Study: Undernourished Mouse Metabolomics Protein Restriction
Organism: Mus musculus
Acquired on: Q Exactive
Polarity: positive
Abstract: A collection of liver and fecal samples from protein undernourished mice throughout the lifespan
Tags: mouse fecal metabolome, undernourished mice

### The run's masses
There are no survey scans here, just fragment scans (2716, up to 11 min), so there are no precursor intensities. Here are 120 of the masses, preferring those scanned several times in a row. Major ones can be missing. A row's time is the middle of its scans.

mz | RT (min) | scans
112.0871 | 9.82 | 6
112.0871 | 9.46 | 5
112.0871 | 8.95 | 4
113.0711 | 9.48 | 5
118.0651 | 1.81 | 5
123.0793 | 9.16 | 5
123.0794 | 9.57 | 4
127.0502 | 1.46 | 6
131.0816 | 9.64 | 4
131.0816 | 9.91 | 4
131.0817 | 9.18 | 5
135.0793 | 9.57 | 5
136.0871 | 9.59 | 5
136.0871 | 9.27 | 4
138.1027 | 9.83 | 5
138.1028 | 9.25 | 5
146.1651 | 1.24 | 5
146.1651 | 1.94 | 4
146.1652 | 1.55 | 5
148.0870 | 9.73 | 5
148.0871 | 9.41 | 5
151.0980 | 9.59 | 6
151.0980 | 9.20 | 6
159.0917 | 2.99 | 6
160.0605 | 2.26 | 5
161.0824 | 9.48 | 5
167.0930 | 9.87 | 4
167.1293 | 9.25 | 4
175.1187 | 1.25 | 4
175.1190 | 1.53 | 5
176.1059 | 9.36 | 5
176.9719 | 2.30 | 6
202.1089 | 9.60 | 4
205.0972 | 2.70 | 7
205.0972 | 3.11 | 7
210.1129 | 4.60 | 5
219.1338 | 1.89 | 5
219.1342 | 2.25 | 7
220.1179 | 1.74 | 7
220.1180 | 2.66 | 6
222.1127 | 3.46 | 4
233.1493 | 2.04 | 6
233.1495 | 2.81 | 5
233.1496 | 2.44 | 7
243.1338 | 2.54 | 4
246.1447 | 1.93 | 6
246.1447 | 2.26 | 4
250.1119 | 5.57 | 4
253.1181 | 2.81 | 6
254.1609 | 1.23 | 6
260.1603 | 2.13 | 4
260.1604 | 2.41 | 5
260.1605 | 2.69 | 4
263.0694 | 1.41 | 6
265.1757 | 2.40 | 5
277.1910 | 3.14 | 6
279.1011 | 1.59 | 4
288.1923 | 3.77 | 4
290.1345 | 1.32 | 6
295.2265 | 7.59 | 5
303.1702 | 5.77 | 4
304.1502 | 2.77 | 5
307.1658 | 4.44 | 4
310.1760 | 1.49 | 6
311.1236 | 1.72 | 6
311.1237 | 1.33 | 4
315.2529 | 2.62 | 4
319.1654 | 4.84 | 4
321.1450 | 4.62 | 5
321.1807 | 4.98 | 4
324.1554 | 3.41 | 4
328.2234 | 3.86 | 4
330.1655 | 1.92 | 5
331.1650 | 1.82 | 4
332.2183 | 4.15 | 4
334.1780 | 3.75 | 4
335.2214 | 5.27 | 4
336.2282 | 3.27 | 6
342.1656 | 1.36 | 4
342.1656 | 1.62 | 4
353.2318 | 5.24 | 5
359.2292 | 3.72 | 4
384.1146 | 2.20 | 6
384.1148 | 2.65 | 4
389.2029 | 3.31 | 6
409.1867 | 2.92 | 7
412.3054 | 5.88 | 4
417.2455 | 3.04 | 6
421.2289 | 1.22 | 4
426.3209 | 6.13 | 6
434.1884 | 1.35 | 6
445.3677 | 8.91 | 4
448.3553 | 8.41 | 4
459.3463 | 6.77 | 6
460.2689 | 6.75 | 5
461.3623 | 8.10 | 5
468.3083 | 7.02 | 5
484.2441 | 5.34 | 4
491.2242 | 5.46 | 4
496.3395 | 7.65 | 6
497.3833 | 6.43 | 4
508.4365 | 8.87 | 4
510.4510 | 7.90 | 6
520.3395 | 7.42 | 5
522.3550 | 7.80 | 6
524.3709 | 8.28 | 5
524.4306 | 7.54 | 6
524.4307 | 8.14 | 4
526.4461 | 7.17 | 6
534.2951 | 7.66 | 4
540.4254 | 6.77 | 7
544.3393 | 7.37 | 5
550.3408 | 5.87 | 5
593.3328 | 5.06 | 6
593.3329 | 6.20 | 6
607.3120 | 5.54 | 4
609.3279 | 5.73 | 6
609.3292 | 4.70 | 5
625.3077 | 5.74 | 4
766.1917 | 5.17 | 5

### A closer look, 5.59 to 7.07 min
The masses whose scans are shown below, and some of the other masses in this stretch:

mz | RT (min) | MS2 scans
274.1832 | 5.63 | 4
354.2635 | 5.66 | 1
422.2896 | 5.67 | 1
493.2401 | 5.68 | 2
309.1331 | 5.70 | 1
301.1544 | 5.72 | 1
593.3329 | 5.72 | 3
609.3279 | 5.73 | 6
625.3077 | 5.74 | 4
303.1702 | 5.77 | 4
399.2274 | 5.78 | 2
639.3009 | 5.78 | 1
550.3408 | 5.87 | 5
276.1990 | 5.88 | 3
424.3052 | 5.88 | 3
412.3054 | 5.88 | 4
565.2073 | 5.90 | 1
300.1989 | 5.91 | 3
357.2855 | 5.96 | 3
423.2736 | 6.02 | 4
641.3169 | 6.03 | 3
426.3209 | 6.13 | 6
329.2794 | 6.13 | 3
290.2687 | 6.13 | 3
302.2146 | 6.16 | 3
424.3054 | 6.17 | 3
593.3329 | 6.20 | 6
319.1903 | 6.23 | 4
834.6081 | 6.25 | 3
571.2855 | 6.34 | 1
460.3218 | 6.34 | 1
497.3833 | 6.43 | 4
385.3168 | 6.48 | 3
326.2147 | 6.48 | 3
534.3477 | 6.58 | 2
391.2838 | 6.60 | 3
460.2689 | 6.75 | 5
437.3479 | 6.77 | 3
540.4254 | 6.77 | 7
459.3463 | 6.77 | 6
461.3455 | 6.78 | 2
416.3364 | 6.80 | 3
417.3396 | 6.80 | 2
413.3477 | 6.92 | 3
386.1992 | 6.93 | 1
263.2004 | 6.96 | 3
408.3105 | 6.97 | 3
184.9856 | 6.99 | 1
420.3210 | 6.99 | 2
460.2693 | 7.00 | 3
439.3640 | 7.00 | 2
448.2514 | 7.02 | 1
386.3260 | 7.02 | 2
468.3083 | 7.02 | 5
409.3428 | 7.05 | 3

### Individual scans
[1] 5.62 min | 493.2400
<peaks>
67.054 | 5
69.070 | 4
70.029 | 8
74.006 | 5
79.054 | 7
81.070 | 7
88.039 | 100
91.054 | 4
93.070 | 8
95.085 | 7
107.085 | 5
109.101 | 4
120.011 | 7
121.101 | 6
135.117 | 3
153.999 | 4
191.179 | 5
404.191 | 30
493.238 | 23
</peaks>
Formula candidates: C22H41N2O6S2+, score 0.11. By mass alone: 95.085 C7H11+, 93.070 C7H9+, 88.039 C3H6NO2+, 79.054 C6H7+, 70.029 C3H4NO+.

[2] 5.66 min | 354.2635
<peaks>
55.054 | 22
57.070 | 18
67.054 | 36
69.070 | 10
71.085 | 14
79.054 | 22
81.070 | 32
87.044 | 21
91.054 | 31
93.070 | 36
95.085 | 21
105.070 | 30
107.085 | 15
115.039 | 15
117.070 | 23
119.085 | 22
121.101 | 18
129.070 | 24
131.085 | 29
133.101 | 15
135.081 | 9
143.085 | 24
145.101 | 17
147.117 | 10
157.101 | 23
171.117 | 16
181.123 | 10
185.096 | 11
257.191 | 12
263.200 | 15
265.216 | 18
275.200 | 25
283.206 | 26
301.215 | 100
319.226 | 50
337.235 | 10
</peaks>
The ion is C20H36NO4+. Estimated probability 1.00.
Possible structures for C20H32O4 [M+NH4]+ (probability): Prostaglandin F2-alpha 1,9-lactone, CCCCCC(O)C=CC1C(O)CC2OC(=O)CCCC=CCC21: 8% | Prostaglandin F2-alpha 1,15-lactone, CCCCCC1C=CC2C(O)CC(O)C2CC=CCCCC(=O)O1: 5% | Prostaglandin F2-alpha 1,11-lactone, CCCCCC(O)C=CC1C2CC(O)C1CC=CCCCC(=O)O2: 3% | other: 84%

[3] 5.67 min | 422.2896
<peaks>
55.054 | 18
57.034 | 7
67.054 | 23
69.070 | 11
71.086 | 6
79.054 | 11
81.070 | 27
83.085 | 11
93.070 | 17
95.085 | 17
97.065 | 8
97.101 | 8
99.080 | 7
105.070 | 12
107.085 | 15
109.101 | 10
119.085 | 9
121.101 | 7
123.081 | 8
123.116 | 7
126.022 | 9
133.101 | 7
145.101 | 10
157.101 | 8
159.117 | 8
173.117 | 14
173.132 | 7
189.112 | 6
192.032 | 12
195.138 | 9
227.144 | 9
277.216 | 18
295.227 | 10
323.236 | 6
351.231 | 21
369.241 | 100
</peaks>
The ion is C24H40NO5+. Estimated probability 0.98.

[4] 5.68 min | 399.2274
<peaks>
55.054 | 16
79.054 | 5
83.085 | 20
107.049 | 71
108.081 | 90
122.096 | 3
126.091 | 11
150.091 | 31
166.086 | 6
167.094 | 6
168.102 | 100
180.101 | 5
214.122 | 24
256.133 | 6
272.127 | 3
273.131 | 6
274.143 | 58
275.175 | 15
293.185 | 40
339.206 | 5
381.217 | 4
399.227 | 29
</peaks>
Ion C23H31N2O4+, likely [M+H]+ of C23H30N2O4; structure open. Estimated probability 0.81.

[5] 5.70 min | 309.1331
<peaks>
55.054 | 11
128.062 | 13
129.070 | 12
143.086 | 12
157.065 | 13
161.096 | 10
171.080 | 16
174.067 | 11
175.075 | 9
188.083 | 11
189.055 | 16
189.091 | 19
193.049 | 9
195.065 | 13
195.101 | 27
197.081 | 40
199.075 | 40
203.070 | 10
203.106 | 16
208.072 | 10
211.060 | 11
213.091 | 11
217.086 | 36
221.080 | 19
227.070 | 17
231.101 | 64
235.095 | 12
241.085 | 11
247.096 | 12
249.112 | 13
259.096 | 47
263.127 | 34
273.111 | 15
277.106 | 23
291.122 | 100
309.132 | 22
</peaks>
Peaks explained: 291.122 C16H19O5+, 259.096 C15H15O4+, 231.101 C14H15O3+. Ion C16H21O6+, likely [M+H]+ of C16H20O6; structure open. Estimated probability 0.94. Likely class: Prenol lipids.

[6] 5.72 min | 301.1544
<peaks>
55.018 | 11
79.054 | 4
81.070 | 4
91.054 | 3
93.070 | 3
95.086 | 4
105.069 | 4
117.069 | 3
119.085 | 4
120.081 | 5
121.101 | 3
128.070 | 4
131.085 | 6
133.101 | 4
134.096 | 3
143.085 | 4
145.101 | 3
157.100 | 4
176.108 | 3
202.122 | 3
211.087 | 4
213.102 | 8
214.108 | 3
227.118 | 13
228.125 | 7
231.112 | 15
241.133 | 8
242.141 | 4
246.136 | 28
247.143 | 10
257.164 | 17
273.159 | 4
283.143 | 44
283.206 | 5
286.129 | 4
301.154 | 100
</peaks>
Peaks explained: 283.143 C17H19N2O2+, 257.164 C16H21N2O+. The ion is C17H21N2O3+. Estimated probability 0.99.

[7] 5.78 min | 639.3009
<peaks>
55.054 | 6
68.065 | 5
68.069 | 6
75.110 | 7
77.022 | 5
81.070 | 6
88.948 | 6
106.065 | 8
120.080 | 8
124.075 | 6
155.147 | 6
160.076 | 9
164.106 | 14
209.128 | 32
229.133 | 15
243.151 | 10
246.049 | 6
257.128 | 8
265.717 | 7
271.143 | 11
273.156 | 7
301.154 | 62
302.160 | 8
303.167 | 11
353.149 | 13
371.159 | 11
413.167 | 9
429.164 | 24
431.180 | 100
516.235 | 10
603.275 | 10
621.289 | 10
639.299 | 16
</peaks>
Fragment formulas: 621.289 C32H36F3N8O2+, 516.235 C30H29F3N5+, 371.159 C26H21F2+, 209.128 C11H17N2O2+. Formula C32H37F3N8O3 ([M+H]+), rings plus double bonds: 17. No structure assigned.

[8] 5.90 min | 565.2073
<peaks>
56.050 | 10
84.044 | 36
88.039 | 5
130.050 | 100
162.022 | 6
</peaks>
By mass alone: 130.050 C5H8NO3+, 88.039 C3H6NO2+, 84.044 C4H6NO+, 56.050 C3H6N+. Commonly read as 84.044 (glutamate or glutamine fragment), though other structures fit.

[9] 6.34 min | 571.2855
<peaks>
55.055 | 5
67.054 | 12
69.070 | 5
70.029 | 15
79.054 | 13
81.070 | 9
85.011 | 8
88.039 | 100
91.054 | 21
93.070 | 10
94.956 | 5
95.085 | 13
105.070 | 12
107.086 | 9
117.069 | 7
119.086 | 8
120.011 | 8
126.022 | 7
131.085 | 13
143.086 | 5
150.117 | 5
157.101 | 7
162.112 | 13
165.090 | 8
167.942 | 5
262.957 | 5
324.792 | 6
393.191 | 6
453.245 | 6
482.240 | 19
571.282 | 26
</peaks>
By mass alone: 95.085 C7H11+, 91.054 C7H7+, 88.039 C3H6NO2+, 79.054 C6H7+, 70.029 C3H4NO+. Commonly read as 91.054 (benzyl or tropylium), though other structures fit.

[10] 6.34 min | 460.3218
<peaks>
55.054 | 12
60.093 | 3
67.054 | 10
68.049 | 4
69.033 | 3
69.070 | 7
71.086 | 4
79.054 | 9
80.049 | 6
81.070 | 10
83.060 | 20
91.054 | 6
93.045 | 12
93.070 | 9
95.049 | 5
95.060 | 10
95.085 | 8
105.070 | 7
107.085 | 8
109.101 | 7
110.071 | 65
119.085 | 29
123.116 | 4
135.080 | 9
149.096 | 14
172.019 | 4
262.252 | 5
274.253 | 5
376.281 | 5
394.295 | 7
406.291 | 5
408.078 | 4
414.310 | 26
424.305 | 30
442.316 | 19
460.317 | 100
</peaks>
By mass alone: 149.096 C10H13O+, 119.085 C9H11+, 110.071 C5H8N3+, 83.060 C4H7N2+, 55.054 C4H7+. Commonly read as 110.071 (histidine immonium), though other structures fit.

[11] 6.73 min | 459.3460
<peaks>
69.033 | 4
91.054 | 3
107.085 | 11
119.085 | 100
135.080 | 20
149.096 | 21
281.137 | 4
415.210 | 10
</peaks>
Tentative composition C29H47O4+. This scan alone may not settle the call. Estimated probability 0.86.

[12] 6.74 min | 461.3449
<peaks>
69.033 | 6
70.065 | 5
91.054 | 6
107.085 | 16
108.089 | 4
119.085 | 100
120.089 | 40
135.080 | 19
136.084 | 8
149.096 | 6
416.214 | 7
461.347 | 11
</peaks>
By mass alone: 149.096 C10H13O+, 135.080 C9H11O+, 119.085 C9H11+, 107.085 C8H11+, 91.054 C7H7+.

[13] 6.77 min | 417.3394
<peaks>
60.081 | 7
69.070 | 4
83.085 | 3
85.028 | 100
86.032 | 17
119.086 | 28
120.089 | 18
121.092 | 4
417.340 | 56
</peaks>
Formula candidates: C24H49O3S+, score 0.14. By mass alone: 119.086 C9H11+, 85.028 C4H5O2+, 60.081 C3H10N+. Commonly read as 85.028 (the acylcarnitine marker), though other structures fit.

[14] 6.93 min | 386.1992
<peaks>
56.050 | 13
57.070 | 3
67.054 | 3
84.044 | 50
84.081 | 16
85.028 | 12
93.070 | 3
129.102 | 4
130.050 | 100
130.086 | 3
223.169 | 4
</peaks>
Ion C19H32NO5S+, likely [M+H]+ of C19H31NO5S; structure open. Estimated probability 0.73. Likely class: Carboxylic acids and derivatives. This scan alone may not settle the call.

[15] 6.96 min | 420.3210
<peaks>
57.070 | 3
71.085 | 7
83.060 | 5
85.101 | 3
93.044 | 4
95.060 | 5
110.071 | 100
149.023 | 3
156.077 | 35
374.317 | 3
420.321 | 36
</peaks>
Tentatively the lipid FA 18:1 amide of histidine (C24H41N3O3, [M+H]+). Estimated probability 0.55.

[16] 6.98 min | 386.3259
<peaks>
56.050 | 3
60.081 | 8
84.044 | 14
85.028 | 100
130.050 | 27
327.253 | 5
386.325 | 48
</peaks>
Fragment formulas: 130.050 C5H8NO3+, 85.028 C4H5O2+, 84.044 C4H6NO+, 60.081 C3H10N+. Fragments are those of a acylcarnitine. Mass fits CAR 15:0, C22H43NO4, as [M+H]+.

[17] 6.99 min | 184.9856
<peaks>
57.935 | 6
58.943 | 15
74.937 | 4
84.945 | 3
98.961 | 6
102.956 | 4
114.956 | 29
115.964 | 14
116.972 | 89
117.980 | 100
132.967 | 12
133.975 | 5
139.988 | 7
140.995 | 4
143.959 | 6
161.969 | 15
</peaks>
Likely inorganic or metal-containing ion. Estimated probability 0.80.

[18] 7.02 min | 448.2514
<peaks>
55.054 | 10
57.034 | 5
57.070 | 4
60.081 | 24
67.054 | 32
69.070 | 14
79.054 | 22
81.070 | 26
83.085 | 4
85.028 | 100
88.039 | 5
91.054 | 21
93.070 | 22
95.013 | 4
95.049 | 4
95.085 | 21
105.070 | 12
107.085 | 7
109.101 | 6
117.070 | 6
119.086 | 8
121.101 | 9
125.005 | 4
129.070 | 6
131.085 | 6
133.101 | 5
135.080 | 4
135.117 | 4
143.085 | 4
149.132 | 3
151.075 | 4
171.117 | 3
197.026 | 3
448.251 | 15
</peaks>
Formula candidates: C25H38NO4S+, score 0.84. If right, neutral C25H37NO4S, [M+H]+. Under C25H38NO4S+: fragment formulas: 85.028 C4H5O2+, 81.070 C6H9+, 67.054 C5H7+, 60.081 C3H10N+.

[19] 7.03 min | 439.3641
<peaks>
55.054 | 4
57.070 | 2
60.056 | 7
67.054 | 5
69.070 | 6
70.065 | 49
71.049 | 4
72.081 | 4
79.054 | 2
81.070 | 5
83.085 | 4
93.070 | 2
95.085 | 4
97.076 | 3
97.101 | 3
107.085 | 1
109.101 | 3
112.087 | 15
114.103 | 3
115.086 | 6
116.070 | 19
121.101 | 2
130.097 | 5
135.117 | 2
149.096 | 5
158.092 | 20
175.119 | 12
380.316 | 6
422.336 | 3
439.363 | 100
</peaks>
Tentatively the lipid FA 18:1 amide of arginine (C24H46N4O3, [M+H]+). Estimated probability 0.52.

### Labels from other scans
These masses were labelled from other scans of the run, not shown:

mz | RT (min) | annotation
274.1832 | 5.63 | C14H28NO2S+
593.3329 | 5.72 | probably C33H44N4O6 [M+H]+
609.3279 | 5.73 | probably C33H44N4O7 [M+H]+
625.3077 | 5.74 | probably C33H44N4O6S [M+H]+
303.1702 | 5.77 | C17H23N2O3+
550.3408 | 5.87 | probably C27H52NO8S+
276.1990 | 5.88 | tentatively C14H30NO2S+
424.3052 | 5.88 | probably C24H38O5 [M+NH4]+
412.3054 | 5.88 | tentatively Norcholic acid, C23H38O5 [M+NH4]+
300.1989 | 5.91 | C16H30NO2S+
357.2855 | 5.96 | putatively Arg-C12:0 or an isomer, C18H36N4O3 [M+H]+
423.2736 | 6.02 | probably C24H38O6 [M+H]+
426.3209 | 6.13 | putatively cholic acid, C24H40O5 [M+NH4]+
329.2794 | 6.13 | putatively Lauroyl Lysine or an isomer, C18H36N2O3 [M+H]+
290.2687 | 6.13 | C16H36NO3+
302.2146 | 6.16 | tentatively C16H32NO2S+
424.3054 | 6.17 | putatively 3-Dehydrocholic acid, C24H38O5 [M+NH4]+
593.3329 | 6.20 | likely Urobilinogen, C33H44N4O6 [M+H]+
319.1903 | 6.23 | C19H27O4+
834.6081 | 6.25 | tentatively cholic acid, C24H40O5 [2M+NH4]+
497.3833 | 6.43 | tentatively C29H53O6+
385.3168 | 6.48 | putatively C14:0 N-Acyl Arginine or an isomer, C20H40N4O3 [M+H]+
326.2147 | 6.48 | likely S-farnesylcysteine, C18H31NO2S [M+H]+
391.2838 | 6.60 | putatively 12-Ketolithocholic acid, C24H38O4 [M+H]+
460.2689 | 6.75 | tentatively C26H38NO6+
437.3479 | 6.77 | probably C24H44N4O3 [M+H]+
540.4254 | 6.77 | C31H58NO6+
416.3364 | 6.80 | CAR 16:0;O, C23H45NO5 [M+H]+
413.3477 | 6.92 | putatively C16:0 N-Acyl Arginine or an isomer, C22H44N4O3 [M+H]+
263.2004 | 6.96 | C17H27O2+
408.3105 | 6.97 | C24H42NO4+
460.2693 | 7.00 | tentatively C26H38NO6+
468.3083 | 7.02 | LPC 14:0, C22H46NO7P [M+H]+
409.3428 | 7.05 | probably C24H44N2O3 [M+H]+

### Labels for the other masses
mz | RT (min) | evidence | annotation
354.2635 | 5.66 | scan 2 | C20H36NO4+
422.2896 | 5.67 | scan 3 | C24H40NO5+
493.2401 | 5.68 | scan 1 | unknown
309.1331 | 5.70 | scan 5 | probably C16H20O6 [M+H]+
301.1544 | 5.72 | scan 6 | C17H21N2O3+
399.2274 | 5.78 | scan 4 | probably C23H30N2O4 [M+H]+
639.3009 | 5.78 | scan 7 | probably C32H37F3N8O3 [M+H]+
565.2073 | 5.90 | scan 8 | unknown
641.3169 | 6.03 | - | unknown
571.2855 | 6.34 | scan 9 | unknown
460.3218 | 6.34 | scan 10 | unknown
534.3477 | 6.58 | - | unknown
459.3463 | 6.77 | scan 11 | tentatively C29H47O4+
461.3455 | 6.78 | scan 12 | unknown
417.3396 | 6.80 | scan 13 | unknown
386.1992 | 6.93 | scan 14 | probably C19H31NO5S [M+H]+
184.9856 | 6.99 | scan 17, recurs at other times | probably an inorganic or metal-containing ion (perhaps background, or a peak's tail)
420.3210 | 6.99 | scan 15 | tentatively FA 18:1 amide of histidine, C24H41N3O3 [M+H]+
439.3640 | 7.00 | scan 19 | tentatively FA 18:1 amide of arginine, C24H46N4O3 [M+H]+
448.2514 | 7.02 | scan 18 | unknown
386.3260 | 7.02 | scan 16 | CAR 15:0, C22H43NO4 [M+H]+